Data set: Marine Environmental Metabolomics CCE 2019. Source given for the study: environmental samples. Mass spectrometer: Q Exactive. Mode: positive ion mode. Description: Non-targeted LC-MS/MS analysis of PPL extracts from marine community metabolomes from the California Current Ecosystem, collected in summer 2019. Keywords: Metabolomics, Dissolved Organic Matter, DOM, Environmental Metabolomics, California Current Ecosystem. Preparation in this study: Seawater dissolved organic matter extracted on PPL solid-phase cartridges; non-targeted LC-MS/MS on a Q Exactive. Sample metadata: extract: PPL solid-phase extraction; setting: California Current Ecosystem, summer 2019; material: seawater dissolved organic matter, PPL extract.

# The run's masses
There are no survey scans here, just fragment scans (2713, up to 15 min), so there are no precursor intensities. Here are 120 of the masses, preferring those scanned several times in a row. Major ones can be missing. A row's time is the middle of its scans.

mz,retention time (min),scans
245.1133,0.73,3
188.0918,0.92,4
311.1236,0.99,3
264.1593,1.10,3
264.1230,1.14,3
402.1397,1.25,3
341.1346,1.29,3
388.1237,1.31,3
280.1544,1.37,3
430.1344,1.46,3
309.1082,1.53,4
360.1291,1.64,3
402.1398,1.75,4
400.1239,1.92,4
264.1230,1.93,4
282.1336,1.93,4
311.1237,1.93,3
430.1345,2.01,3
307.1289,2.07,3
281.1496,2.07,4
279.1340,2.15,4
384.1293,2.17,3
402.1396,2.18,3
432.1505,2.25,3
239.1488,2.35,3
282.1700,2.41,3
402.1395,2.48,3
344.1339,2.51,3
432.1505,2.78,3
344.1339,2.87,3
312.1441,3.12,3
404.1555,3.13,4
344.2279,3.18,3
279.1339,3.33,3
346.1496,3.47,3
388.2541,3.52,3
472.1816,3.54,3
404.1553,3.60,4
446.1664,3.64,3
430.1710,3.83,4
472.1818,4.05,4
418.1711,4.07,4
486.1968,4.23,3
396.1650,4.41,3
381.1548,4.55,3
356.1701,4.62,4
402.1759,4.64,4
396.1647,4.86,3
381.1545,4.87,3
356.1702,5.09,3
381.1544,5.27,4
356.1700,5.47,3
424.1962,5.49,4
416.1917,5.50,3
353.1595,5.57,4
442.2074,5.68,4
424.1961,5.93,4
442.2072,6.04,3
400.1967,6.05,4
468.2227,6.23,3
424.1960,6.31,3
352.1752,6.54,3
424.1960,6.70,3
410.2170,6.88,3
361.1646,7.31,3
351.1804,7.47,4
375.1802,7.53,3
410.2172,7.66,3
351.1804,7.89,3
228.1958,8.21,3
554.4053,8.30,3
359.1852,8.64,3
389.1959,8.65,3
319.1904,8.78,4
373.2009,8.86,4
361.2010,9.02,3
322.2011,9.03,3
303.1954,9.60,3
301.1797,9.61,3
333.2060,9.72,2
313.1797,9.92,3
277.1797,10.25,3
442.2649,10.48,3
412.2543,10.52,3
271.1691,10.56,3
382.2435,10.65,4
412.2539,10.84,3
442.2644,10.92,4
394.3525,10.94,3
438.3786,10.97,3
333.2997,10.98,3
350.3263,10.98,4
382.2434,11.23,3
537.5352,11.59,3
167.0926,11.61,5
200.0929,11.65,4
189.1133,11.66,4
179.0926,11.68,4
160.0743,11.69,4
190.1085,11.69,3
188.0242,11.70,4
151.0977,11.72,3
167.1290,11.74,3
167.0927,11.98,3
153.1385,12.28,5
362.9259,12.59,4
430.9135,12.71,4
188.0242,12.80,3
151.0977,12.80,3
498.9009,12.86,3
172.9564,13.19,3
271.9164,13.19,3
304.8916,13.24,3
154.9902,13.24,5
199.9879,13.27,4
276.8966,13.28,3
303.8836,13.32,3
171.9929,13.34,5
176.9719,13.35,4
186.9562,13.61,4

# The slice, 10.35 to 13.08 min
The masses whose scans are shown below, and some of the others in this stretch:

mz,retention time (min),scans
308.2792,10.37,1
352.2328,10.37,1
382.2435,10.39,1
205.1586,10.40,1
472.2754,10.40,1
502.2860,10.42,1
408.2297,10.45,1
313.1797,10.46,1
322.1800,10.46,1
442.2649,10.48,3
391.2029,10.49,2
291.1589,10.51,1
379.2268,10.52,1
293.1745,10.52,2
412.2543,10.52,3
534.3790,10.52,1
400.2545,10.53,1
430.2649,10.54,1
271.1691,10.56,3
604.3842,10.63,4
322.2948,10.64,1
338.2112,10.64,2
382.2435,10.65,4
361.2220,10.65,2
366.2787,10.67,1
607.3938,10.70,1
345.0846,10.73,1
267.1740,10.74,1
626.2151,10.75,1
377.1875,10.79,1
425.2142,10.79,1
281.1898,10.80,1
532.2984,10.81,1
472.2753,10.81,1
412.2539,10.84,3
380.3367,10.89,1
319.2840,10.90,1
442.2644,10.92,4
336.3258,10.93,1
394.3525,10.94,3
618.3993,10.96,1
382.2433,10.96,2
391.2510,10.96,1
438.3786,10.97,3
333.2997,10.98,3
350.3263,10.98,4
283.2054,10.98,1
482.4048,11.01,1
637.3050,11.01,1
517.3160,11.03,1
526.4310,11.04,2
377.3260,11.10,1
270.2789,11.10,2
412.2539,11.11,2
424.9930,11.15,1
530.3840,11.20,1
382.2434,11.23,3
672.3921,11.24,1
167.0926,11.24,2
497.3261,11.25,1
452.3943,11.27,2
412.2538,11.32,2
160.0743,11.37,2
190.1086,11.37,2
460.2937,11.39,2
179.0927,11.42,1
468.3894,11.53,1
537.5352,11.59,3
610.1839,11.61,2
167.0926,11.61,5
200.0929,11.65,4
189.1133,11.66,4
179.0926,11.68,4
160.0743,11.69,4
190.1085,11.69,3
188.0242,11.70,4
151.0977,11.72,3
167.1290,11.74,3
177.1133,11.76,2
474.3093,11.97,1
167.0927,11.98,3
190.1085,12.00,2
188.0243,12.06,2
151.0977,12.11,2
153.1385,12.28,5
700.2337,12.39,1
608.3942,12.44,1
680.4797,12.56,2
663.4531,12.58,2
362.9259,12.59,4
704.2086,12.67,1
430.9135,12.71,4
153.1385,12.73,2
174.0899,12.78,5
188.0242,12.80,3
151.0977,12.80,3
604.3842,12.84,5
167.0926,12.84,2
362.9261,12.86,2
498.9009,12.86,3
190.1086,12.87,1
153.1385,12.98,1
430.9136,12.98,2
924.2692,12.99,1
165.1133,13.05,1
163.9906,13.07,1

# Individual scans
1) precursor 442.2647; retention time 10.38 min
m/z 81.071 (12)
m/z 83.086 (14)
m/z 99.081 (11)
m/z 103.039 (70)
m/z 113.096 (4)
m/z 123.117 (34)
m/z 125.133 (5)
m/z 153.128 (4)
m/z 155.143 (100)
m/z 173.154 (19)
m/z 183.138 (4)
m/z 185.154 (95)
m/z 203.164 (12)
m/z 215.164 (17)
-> C19H40NO10+; most likely C19H36O10 as [M+NH4]+. No structure assigned.
Assigned peaks:
81.071 C6H9+
83.086 C6H11+
99.081 C6H11O+
103.039 C4H7O3+
113.096 C7H13O+
123.117 C9H15+
125.133 C9H17+
155.143 C10H19O+
173.154 C10H21O2+
185.154 C11H21O2+
203.164 C11H23O3+
215.164 C12H23O3+

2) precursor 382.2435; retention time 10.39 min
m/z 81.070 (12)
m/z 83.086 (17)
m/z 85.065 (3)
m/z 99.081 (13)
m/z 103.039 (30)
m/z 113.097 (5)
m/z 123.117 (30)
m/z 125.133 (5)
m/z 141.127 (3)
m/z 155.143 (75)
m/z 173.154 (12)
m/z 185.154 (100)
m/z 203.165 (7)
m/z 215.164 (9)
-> C17H36NO8+; most likely C17H32O8 as [M+NH4]+. No structure assigned.
Assigned peaks:
81.070 C6H9+
83.086 C6H11+
99.081 C6H11O+
103.039 C4H7O3+
113.097 C7H13O+
123.117 C9H15+
125.133 C9H17+
155.143 C10H19O+
173.154 C10H21O2+
185.154 C11H21O2+ (loss of C6H15NO6)
203.165 C11H23O3+ (loss of C6H13NO5)
215.164 C12H23O3+ (loss of C5H13NO5)

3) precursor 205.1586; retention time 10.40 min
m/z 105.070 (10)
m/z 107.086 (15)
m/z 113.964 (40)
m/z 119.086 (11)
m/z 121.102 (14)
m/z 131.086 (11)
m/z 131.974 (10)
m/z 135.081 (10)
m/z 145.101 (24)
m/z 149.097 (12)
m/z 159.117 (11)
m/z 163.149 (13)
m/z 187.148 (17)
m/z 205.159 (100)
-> The ion is C14H21O+.
Assigned peaks:
105.070 C8H9+ (loss of C6H12O)
107.086 C8H11+ (loss of C6H10O)
119.086 C9H11+ (loss of C5H10O)
121.102 C9H13+ (loss of C5H8O)
131.086 C10H11+ (loss of C4H10O)
135.081 C9H11O+ (loss of C5H10)
149.097 C10H13O+ (loss of C4H8)
159.117 C12H15+ (loss of C2H6O)
163.149 C12H19+ (loss of C2H2O)
187.148 C14H19+ (loss of H2O)
205.159 C14H21O+ (precursor)

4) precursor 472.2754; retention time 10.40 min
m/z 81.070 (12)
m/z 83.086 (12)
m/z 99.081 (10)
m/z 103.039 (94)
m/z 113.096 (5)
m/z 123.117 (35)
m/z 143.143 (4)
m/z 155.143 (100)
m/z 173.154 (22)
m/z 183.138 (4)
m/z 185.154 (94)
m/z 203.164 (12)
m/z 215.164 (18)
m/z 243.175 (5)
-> C20H42NO11+; most likely C20H38O11 as [M+NH4]+. No structure assigned.
Assigned peaks:
81.070 C6H9+
83.086 C6H11+
99.081 C6H11O+
103.039 C4H7O3+
113.096 C7H13O+
123.117 C9H15+
155.143 C10H19O+
173.154 C10H21O2+
183.138 C11H19O2+
185.154 C11H21O2+
203.164 C11H23O3+
215.164 C12H23O3+
243.175 C17H23O+

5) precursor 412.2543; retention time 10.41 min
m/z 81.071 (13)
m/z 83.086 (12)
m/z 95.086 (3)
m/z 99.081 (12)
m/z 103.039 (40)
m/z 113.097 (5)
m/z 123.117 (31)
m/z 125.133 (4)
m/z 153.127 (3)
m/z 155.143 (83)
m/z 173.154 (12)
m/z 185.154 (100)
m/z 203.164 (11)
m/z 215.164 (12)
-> C18H38NO9+; most likely C18H34O9 as [M+NH4]+. No structure assigned.
Assigned peaks:
81.071 C6H9+
83.086 C6H11+
99.081 C6H11O+
103.039 C4H7O3+
113.097 C7H13O+
123.117 C9H15+
155.143 C10H19O+
173.154 C10H21O2+
185.154 C11H21O2+
203.164 C11H23O3+
215.164 C12H23O3+ (loss of C6H15NO6)

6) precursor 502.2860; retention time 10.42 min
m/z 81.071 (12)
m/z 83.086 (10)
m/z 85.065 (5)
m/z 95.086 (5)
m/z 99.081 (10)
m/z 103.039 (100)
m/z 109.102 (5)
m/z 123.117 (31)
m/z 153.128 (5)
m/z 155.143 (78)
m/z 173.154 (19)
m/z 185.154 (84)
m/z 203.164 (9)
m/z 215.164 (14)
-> C21H44NO12+; most likely C21H40O12 as [M+NH4]+. No structure assigned.
Assigned peaks:
81.071 C6H9+
83.086 C6H11+
85.065 C5H9O+
95.086 C7H11+
99.081 C6H11O+
103.039 C4H7O3+
109.102 C8H13+
123.117 C9H15+
153.128 C10H17O+
155.143 C10H19O+
173.154 C10H21O2+
185.154 C11H21O2+
203.164 C11H23O3+

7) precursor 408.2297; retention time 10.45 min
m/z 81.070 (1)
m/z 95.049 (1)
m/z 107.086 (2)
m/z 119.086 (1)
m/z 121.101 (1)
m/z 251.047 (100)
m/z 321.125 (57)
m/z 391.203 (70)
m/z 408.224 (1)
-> C22H35NO4P+; most likely C22H31O4P as [M+NH4]+. No structure assigned.

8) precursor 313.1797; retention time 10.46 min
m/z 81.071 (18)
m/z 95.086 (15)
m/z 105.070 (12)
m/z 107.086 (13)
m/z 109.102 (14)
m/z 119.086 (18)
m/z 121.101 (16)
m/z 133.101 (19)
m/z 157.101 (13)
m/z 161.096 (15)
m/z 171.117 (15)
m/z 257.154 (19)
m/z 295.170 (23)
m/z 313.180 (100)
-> The ion is C20H25O3+. Possibly formed in the source.
Assigned peaks:
81.071 C6H9+
95.086 C7H11+
105.070 C8H9+
107.086 C8H11+
109.102 C8H13+
119.086 C9H11+ (loss of C11H14O3)
121.101 C9H13+ (loss of C11H12O3)
161.096 C11H13O+ (loss of C9H12O2)
171.117 C13H15+ (loss of C7H10O3)
257.154 C17H21O2+ (loss of C3H4O)
295.170 C20H23O2+ (loss of H2O)
313.180 C20H25O3+ (precursor)

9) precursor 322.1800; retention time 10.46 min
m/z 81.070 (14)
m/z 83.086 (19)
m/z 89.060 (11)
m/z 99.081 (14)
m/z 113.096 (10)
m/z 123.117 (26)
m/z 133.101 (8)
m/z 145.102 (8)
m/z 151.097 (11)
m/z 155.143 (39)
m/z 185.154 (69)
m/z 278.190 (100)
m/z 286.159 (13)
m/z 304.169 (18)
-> The ion is C21H24NO2+.

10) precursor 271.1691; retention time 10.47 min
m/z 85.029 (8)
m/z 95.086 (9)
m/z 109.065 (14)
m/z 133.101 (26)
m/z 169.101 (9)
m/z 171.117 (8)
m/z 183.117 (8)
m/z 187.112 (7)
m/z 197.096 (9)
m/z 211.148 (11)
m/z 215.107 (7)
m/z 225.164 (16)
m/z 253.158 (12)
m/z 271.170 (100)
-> The ion is C18H23O2+.
Assigned peaks:
85.029 C4H5O2+ (loss of C14H18)
95.086 C7H11+ (loss of C11H12O2)
109.065 C7H9O+ (loss of C11H14O)
169.101 C13H13+ (loss of C5H10O2)
171.117 C13H15+ (loss of C5H8O2)
183.117 C14H15+ (loss of C4H8O2)
187.112 C13H15O+ (loss of C5H8O)
197.096 C14H13O+ (loss of C4H10O)
215.107 C14H15O2+ (loss of C4H8)
225.164 C17H21+ (loss of CH2O2)
271.170 C18H23O2+ (precursor)

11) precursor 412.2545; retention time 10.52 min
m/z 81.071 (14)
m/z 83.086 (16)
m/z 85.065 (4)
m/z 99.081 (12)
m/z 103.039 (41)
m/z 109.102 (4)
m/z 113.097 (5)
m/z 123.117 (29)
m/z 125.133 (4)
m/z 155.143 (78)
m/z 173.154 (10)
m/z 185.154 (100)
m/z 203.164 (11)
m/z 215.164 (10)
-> C18H38NO9+; most likely C18H34O9 as [M+NH4]+. No structure assigned.
Assigned peaks:
81.071 C6H9+
83.086 C6H11+
85.065 C5H9O+
99.081 C6H11O+
103.039 C4H7O3+
109.102 C8H13+
113.097 C7H13O+
123.117 C9H15+
155.143 C10H19O+
173.154 C10H21O2+
185.154 C11H21O2+
215.164 C12H23O3+ (loss of C6H15NO6)

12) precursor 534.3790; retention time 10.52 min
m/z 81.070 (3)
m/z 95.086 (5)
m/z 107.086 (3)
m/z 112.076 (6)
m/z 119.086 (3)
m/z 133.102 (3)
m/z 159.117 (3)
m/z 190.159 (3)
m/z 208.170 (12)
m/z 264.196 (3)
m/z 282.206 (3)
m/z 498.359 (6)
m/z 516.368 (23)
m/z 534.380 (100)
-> C31H52NO6+; most likely C31H51NO6 as [M+H]+. No structure assigned.
Assigned peaks:
81.070 C6H9+
95.086 C7H11+
107.086 C8H11+
112.076 C6H10NO+
119.086 C9H11+
159.117 C12H15+
190.159 C13H20N+
208.170 C13H22NO+
264.196 C16H26NO2+
498.359 C31H48NO4+ (loss of 2 H2O)
534.380 C31H52NO6+ (precursor)

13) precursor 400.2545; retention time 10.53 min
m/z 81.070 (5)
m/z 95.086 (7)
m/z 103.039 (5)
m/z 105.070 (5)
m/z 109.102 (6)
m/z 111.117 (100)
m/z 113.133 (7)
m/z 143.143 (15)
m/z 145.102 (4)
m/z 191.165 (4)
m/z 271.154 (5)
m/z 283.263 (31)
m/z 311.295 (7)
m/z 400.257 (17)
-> Best ion formula, uncertain: C17H38NO9+. Another ion of the same compound would help confirm this.
Assigned peaks:
81.070 C6H9+
95.086 C7H11+
103.039 C4H7O3+
105.070 C8H9+
109.102 C8H13+
111.117 C8H15+
113.133 C8H17+
143.143 C9H19O+
191.165 C10H23O3+
271.154 C14H23O5+
400.257 C17H38NO9+ (precursor)

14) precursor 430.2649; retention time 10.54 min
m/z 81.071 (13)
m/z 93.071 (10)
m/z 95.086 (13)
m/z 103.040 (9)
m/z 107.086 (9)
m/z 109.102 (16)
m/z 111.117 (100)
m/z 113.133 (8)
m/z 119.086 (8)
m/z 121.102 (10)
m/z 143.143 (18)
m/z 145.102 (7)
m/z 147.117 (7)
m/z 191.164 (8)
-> Best ion formula, uncertain: C18H40NO10+. Another ion of the same compound would help confirm this.
Assigned peaks:
81.071 C6H9+
93.071 C7H9+
95.086 C7H11+
103.040 C4H7O3+
107.086 C8H11+
109.102 C8H13+
111.117 C8H15+
113.133 C8H17+
119.086 C9H11+
121.102 C9H13+
143.143 C9H19O+
147.117 C11H15+
191.164 C10H23O3+

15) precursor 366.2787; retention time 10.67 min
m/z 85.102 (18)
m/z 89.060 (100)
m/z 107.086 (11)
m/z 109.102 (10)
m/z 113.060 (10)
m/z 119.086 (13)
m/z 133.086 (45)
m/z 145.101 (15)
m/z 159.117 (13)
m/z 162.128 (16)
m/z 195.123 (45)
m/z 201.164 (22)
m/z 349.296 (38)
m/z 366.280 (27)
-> Best ion formula, uncertain: C25H36NO+. A better scan would help confirm this. Some main peaks are unassigned, so the spectrum may be mixed.

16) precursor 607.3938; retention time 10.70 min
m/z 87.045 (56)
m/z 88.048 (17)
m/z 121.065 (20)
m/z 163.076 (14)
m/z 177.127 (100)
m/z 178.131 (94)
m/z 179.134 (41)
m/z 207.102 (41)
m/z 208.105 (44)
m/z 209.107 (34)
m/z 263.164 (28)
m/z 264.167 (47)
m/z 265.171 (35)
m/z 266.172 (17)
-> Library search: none. Formula: undetermined. By mass alone: 121.065 C8H9O+, 87.045 C4H7O2+.

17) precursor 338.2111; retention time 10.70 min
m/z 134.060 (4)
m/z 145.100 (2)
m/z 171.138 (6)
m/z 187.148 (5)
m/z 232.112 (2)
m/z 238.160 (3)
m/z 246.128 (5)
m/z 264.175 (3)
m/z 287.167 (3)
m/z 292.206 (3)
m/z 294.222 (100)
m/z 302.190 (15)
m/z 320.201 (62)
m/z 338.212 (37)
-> The ion is C22H28NO2+.

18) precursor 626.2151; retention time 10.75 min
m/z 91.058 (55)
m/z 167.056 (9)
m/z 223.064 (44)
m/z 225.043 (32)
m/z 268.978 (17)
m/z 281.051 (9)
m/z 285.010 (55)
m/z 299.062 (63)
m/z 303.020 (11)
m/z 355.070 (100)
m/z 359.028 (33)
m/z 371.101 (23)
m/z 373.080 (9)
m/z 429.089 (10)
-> Likely siloxane background ion.

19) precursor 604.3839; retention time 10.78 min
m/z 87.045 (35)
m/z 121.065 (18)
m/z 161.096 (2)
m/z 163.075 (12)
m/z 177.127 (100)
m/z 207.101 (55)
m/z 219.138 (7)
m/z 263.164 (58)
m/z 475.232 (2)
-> [M+NH4]+ of C34H50O8, probably Cc1cc(CCC(=O)OCCOCCOCCOC(=O)CCc2cc(C)c(O)c(C(C)(C)C)c2)cc(C(C)(C)C)c1O. Class: Benzene and substituted derivatives.
Assigned peaks:
87.045 C4H7O2+
121.065 C8H9O+
163.075 C10H11O2+
177.127 C12H17O+ (*Cc1cc(C)c(O)c(C(C)(C)C)c1)
207.101 C12H15O3+
Ranked candidates for C34H50O8 [M+NH4]+:
Cc1cc(CCC(=O)OCCOCCOCCOC(=O)CCc2cc(C)c(O)c(C(C)(C)C)c2)cc(C(C)(C)C)c1O (0.85)
none of these (0.15)

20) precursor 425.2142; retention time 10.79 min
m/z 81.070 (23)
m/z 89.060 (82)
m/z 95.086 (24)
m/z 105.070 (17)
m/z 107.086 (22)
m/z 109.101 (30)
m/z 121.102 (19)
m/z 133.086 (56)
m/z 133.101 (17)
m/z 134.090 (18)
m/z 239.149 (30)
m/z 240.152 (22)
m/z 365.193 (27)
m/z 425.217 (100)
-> C20H34NaO8+; most likely C20H34O8 as [M+Na]+. No structure assigned. A better scan would help confirm this.
Assigned peaks:
81.070 C6H9+
89.060 C4H9O2+
95.086 C7H11+
105.070 C8H9+
107.086 C8H11+
109.101 C8H13+
121.102 C9H13+
240.152 C17H20O+•
425.217 C20H34NaO8+ (precursor)

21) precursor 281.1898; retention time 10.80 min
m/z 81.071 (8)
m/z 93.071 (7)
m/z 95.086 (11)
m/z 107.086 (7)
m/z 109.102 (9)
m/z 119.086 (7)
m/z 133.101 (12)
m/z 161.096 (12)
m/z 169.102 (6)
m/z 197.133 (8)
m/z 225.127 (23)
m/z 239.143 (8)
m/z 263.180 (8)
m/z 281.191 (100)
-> The ion is C20H25O+.
Assigned peaks:
81.071 C6H9+
93.071 C7H9+ (loss of C13H16O)
95.086 C7H11+ (loss of C13H14O)
107.086 C8H11+ (loss of C12H14O)
109.102 C8H13+ (loss of C12H12O)
119.086 C9H11+ (loss of C11H14O)
161.096 C11H13O+ (loss of C9H12)
169.102 C13H13+ (loss of C7H12O)
197.133 C15H17+ (loss of C5H8O)
239.143 C17H19O+ (loss of C3H6)
263.180 C20H23+ (loss of H2O)
281.191 C20H25O+ (precursor)

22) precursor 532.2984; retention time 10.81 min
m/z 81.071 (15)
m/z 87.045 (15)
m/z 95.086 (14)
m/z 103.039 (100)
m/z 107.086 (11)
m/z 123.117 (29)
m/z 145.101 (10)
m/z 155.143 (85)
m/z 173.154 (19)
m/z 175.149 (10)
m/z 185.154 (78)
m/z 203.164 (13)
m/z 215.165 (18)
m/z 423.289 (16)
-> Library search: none. Formula: undetermined. By mass alone: 155.143 C10H19O+, 123.117 C9H15+, 107.086 C8H11+, 103.039 C4H7O3+, 95.086 C7H11+, 87.045 C4H7O2+, 81.071 C6H9+.

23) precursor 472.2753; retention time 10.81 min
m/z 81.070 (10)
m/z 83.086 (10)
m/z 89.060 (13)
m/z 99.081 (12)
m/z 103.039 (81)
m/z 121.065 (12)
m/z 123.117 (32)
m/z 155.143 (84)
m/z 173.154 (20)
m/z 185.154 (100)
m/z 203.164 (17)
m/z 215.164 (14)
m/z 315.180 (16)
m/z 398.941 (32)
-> C20H42NO11+; most likely C20H38O11 as [M+NH4]+. No structure assigned.
Assigned peaks:
81.070 C6H9+
83.086 C6H11+
89.060 C4H9O2+
99.081 C6H11O+
103.039 C4H7O3+
121.065 C8H9O+
123.117 C9H15+
155.143 C10H19O+
173.154 C10H21O2+
185.154 C11H21O2+
203.164 C11H23O3+

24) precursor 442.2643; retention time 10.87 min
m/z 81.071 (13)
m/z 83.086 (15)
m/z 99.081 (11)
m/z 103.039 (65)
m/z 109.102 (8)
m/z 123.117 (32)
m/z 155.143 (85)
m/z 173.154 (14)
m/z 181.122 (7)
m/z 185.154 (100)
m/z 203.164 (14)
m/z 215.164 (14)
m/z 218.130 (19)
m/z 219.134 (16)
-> C19H40NO10+; most likely C19H36O10 as [M+NH4]+. No structure assigned.
Assigned peaks:
81.071 C6H9+
83.086 C6H11+
99.081 C6H11O+
103.039 C4H7O3+
109.102 C8H13+
123.117 C9H15+
155.143 C10H19O+
173.154 C10H21O2+
185.154 C11H21O2+
203.164 C11H23O3+

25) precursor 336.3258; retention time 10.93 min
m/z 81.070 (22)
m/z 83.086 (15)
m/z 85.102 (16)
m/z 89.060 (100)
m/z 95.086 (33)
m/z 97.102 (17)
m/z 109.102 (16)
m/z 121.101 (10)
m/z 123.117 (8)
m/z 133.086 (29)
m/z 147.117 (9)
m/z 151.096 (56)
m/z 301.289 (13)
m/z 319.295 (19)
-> The ion is C22H42NO+. A better scan would help confirm this. Some main peaks are unassigned, so the spectrum may be mixed.

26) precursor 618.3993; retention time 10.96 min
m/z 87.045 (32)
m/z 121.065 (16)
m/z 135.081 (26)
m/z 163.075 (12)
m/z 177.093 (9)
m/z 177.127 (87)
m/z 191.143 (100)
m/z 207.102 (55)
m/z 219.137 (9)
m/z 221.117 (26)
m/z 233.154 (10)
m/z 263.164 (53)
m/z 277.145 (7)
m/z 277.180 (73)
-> C35H56NO8+; most likely C35H52O8 as [M+NH4]+. No structure assigned. Class: Benzene and substituted derivatives.
Assigned peaks:
87.045 C4H7O2+
121.065 C8H9O+
135.081 C9H11O+
163.075 C10H11O2+
177.127 C12H17O+
191.143 C13H19O+
207.102 C12H15O3+
221.117 C13H17O3+
233.154 C15H21O2+
263.164 C16H23O3+
277.145 C16H21O4+
Ranked candidates for C35H52O8 [M+NH4]+:
COc1c(C)cc(CCC(=O)OCCOCCOCCOC(=O)CCc2cc(C)c(O)c(C(C)(C)C)c2)cc1C(C)(C)C (0.06)
CCC(C)(C)c1cc(CCC(=O)OCCOCCOCCOC(=O)CCc2cc(C)c(O)c(C(C)(C)C)c2)cc(C)c1O (in silico) (0.05)
Cc1cc(CCC(=O)OCCOCCOCCOC(=O)CCc2cc(C(C)(C)C)c(O)c(C)c2C)cc(C(C)(C)C)c1O (in silico) (0.03)
none of these (0.86)

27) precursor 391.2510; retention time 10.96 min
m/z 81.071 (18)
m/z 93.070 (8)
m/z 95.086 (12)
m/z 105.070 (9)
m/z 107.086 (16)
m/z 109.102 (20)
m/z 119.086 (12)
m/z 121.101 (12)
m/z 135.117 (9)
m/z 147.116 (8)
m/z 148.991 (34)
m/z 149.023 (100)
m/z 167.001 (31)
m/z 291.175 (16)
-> C20H39O5S+; most likely C20H38O5S as [M+H]+. No structure assigned. A better scan would help confirm this.
Assigned peaks:
81.071 C6H9+
93.070 C7H9+
95.086 C7H11+
105.070 C8H9+
107.086 C8H11+
109.102 C8H13+
119.086 C9H11+
121.101 C9H13+
135.117 C10H15+
147.116 C11H15+
148.991 C4H5O4S+
167.001 C4H7O5S+
Ranked candidates for C20H38O5S [M+H]+:
CCCCC(CC)COC(=O)CS(=O)CC(=O)OCC(CC)CCCC (in silico) (0.10)
bis(2-ethylhexyl) 2-hydroxysulfanylbutanedioate, CCCCC(CC)COC(=O)CC(SO)C(=O)OCC(CC)CCCC (0.03)
none of these (0.87)

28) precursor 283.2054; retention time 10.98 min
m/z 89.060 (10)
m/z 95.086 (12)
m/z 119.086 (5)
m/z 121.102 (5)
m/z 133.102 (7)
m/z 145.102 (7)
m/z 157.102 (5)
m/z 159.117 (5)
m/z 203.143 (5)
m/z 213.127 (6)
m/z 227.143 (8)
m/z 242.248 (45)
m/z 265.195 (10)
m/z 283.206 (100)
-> The ion is C20H27O+.

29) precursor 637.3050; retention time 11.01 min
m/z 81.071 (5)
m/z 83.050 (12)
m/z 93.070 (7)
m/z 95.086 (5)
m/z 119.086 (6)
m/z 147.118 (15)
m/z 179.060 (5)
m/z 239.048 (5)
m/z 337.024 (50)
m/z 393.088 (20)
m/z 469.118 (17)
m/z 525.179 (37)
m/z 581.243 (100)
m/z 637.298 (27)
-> Best ion formula, uncertain: C33H51O8P2+.

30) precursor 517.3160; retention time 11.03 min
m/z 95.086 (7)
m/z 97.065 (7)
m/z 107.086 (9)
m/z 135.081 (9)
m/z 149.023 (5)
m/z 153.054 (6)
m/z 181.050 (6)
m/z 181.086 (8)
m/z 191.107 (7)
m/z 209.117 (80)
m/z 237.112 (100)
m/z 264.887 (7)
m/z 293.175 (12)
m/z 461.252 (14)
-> The ion is C30H45O7+.

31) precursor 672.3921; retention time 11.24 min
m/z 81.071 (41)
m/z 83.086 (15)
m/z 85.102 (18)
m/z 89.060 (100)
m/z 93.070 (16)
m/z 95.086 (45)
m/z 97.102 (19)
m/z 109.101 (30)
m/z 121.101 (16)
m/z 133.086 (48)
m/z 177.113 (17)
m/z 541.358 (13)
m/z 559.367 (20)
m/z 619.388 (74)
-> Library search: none. Formula: undetermined. By mass alone: 121.101 C9H13+, 109.101 C8H13+, 97.102 C7H13+, 95.086 C7H11+, 93.070 C7H9+, 89.060 C4H9O2+, 85.102 C6H13+, 83.086 C6H11+, 81.071 C6H9+. Possible markers: 89.060 (polyethylene glycol unit).

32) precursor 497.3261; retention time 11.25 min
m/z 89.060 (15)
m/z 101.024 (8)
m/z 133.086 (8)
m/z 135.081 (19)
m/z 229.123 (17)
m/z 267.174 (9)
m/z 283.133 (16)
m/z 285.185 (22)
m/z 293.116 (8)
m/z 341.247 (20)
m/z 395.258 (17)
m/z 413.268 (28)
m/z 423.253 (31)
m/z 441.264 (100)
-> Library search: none. Formula: undetermined. By mass alone: 135.081 C9H11O+, 101.024 C4H5O3+, 89.060 C4H9O2+. Possible markers: 89.060 (polyethylene glycol unit).

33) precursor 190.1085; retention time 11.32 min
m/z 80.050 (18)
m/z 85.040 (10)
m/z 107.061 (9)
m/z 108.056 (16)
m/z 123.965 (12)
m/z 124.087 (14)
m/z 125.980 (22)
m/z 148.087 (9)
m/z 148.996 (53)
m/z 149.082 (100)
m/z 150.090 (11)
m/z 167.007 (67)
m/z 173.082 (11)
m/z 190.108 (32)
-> The ion is C9H12N5+. A better scan would help confirm this.
Assigned peaks:
80.050 C5H6N+ (loss of C4H6N4)
107.061 C6H7N2+ (loss of C3H5N3)
108.056 C5H6N3+ (loss of C4H6N2)
124.087 C6H10N3+ (loss of C3H2N2)
148.087 C8H10N3+ (loss of CH2N2)
149.082 C7H9N4+ (loss of C2H3N)
150.090 C7H10N4+•
173.082 C9H9N4+ (loss of NH3)
190.108 C9H12N5+ (precursor)

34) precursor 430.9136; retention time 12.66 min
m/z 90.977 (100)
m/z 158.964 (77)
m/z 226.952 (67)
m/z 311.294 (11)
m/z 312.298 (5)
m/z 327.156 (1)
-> Likely salt cluster ion.

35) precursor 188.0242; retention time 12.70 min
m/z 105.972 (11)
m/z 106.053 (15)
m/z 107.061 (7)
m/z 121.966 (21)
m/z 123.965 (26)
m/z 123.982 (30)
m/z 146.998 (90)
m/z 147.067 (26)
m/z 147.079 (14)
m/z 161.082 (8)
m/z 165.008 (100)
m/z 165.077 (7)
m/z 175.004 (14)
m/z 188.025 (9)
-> Likely iron adduct ion: FeC5H12N2O2+.

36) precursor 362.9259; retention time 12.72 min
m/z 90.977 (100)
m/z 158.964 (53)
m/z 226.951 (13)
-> Likely salt cluster ion.

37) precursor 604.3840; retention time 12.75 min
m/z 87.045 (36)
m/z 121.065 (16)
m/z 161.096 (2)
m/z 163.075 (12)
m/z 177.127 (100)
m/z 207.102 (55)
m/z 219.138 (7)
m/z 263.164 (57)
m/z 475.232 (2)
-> [M+NH4]+ of C34H50O8, probably Cc1cc(CCC(=O)OCCOCCOCCOC(=O)CCc2cc(C)c(O)c(C(C)(C)C)c2)cc(C(C)(C)C)c1O. Class: Benzene and substituted derivatives.
Assigned peaks:
87.045 C4H7O2+
121.065 C8H9O+
163.075 C10H11O2+
177.127 C12H17O+ (*Cc1cc(C)c(O)c(C(C)(C)C)c1)
207.102 C12H15O3+
219.138 C14H19O2+ (*C(=O)CCc1cc(C)c(O)c(C(C)(C)C)c1)
263.164 C16H23O3+ (*CCOC(=O)CCc1cc(C)c(O)c(C(C)(C)C)c1)
Ranked candidates for C34H50O8 [M+NH4]+:
Cc1cc(CCC(=O)OCCOCCOCCOC(=O)CCc2cc(C)c(O)c(C(C)(C)C)c2)cc(C(C)(C)C)c1O (0.85)
none of these (0.15)

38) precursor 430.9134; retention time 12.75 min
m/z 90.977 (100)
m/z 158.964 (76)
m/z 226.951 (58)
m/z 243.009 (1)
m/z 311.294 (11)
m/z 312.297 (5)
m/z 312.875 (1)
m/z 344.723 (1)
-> Likely salt cluster ion.

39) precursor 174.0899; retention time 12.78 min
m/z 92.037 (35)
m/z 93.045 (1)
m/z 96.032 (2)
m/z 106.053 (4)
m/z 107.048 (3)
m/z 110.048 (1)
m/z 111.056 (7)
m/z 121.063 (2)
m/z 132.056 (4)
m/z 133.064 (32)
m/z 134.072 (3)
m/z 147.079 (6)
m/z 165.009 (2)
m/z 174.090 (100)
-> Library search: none. Formula: undetermined. Mass differences fit HCN to 147.079. By mass alone: 134.072 C7H8N3+, 132.056 C7H6N3+.

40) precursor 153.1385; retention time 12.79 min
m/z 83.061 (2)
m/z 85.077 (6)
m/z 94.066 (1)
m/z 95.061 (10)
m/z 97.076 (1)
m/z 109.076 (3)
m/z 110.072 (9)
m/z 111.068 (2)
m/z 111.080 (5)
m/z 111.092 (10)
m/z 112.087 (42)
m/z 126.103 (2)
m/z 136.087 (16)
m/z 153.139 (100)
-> Best ion formula, uncertain: C9H17N2+. The call may need more than this one scan.

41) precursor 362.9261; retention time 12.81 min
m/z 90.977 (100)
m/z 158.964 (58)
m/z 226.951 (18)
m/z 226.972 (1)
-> Likely salt cluster ion.

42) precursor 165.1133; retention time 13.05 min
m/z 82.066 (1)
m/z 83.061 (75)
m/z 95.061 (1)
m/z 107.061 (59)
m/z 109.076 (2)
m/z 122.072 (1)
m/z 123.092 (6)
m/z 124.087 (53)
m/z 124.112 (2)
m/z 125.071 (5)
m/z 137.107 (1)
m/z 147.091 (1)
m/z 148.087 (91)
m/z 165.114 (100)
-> The ion is C8H13N4+.
Assigned peaks:
83.061 C4H7N2+ (loss of C4H6N2)
107.061 C6H7N2+ (loss of C2H6N2)
123.092 C7H11N2+ (loss of CH2N2)
124.087 C6H10N3+ (loss of C2H3N)
148.087 C8H10N3+ (loss of NH3)
165.114 C8H13N4+ (precursor)

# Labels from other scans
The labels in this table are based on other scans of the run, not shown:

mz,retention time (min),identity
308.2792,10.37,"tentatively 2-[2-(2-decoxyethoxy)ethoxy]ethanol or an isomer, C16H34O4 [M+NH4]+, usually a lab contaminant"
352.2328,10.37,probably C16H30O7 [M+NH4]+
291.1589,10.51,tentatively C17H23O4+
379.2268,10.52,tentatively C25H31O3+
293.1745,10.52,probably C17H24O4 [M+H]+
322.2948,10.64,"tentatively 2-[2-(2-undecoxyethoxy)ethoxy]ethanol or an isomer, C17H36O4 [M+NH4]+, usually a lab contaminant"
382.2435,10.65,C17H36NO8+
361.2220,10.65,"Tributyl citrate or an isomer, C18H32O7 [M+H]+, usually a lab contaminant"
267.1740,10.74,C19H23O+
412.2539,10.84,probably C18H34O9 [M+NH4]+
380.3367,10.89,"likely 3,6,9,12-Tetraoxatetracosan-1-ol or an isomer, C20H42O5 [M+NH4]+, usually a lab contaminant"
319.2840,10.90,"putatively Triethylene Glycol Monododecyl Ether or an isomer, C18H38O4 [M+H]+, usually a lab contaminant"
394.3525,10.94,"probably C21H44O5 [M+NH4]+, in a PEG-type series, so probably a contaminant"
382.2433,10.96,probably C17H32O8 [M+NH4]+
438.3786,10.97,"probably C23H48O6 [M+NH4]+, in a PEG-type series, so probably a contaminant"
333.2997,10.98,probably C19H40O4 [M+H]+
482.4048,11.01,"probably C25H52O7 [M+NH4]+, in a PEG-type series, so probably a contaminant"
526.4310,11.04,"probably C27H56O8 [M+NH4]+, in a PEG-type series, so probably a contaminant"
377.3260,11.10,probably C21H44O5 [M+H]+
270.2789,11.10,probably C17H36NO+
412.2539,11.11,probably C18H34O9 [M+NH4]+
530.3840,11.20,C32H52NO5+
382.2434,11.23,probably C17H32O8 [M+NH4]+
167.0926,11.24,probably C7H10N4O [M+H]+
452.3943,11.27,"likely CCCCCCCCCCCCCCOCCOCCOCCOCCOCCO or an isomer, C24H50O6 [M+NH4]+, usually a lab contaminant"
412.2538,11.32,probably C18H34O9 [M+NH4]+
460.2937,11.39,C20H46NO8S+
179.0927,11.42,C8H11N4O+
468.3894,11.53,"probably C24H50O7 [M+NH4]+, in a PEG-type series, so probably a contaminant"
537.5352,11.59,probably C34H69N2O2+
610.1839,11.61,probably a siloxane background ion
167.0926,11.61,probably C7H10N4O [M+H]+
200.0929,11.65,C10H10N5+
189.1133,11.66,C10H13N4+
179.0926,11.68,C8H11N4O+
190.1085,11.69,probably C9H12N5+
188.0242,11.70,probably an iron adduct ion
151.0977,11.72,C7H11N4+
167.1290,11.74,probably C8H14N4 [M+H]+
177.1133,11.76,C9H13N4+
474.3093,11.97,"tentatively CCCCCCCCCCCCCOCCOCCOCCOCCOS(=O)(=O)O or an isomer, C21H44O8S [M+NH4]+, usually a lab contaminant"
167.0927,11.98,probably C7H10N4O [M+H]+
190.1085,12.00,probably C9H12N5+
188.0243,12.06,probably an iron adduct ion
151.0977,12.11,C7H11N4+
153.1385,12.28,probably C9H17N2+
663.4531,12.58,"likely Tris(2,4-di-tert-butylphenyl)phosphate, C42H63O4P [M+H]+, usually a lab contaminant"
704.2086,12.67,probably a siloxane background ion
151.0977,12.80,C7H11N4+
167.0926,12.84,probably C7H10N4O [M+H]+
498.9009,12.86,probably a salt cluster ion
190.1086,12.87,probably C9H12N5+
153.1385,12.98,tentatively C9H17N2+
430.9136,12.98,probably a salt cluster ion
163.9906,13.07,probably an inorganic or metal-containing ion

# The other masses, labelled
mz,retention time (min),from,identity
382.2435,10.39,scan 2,probably C17H32O8 [M+NH4]+
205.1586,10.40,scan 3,C14H21O+
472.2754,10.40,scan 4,probably C20H38O11 [M+NH4]+
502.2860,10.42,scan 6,probably C21H40O12 [M+NH4]+
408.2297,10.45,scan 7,probably C22H31O4P [M+NH4]+
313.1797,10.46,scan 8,C20H25O3+
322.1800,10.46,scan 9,probably C21H24NO2+
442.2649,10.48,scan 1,probably C19H36O10 [M+NH4]+
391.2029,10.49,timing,probably [M+H]+ of the molecule that gives 408.2297 (C22H31O4P)
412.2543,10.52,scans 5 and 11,probably C18H34O9 [M+NH4]+
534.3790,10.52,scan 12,probably C31H51NO6 [M+H]+
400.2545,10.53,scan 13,tentatively C17H38NO9+
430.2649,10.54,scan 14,tentatively C18H40NO10+
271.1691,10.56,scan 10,C18H23O2+
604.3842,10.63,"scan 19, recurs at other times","likely Cc1cc(CCC(=O)OCCOCCOCCOC(=O)CCc2cc(C)c(O)c(C(C)(C)C)c2)cc(C(C)(C)C)c1O, C34H50O8 [M+NH4]+, usually a lab contaminant (perhaps background, or a peak's tail)"
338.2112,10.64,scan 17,probably C22H28NO2+
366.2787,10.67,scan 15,tentatively C25H36NO+ (the spectrum may be mixed)
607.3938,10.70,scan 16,unassigned
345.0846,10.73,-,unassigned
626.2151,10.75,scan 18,probably a siloxane background ion
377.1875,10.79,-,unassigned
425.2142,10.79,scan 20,probably C20H34O8 [M+Na]+
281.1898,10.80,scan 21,C20H25O+
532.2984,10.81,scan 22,unassigned
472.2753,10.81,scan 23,probably C20H38O11 [M+NH4]+
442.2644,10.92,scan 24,probably C19H36O10 [M+NH4]+
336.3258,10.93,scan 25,probably C22H42NO+ (the spectrum may be mixed)
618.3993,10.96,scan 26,probably C35H52O8 [M+NH4]+
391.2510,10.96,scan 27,probably C20H38O5S [M+H]+
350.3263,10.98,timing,probably [M+NH4]+ of the molecule that gives 333.2997 (C19H40O4)
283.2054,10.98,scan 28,probably C20H27O+
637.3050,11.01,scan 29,tentatively C33H51O8P2+
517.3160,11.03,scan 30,probably C30H45O7+
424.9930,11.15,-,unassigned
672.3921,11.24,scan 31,unassigned
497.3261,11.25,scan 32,unassigned
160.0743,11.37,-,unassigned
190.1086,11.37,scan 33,probably C9H12N5+
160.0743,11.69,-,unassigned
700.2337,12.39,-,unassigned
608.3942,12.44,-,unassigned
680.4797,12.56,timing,"probably [M+NH4]+ of the molecule that gives 663.4531 (likely Tris(2,4-di-tert-butylphenyl)phosphate), usually a lab contaminant"
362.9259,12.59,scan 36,probably a salt cluster ion
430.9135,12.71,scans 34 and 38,probably a salt cluster ion
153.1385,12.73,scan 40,tentatively C9H17N2+
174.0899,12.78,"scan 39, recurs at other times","unassigned (perhaps background, or a peak's tail)"
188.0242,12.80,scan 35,probably an iron adduct ion
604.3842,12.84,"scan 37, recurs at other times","likely Cc1cc(CCC(=O)OCCOCCOCCOC(=O)CCc2cc(C)c(O)c(C(C)(C)C)c2)cc(C(C)(C)C)c1O, C34H50O8 [M+NH4]+, usually a lab contaminant (perhaps background, or a peak's tail)"
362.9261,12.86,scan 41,probably a salt cluster ion
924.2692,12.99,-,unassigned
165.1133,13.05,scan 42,C8H13N4+

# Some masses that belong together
- At 10.45 min, 2 masses probably come from one molecule, C22H31O4P: 408.2297 [M+NH4]+ and 391.2029 [M+H]+.
- At 10.98 min, 2 masses probably come from one molecule, C19H40O4: 333.2997 [M+H]+ and 350.3263 [M+NH4]+.
- At 12.58 min, 2 masses probably come from one molecule, likely Tris(2,4-di-tert-butylphenyl)phosphate (C42H63O4P), usually a lab contaminant: 663.4531 [M+H]+ and 680.4797 [M+NH4]+.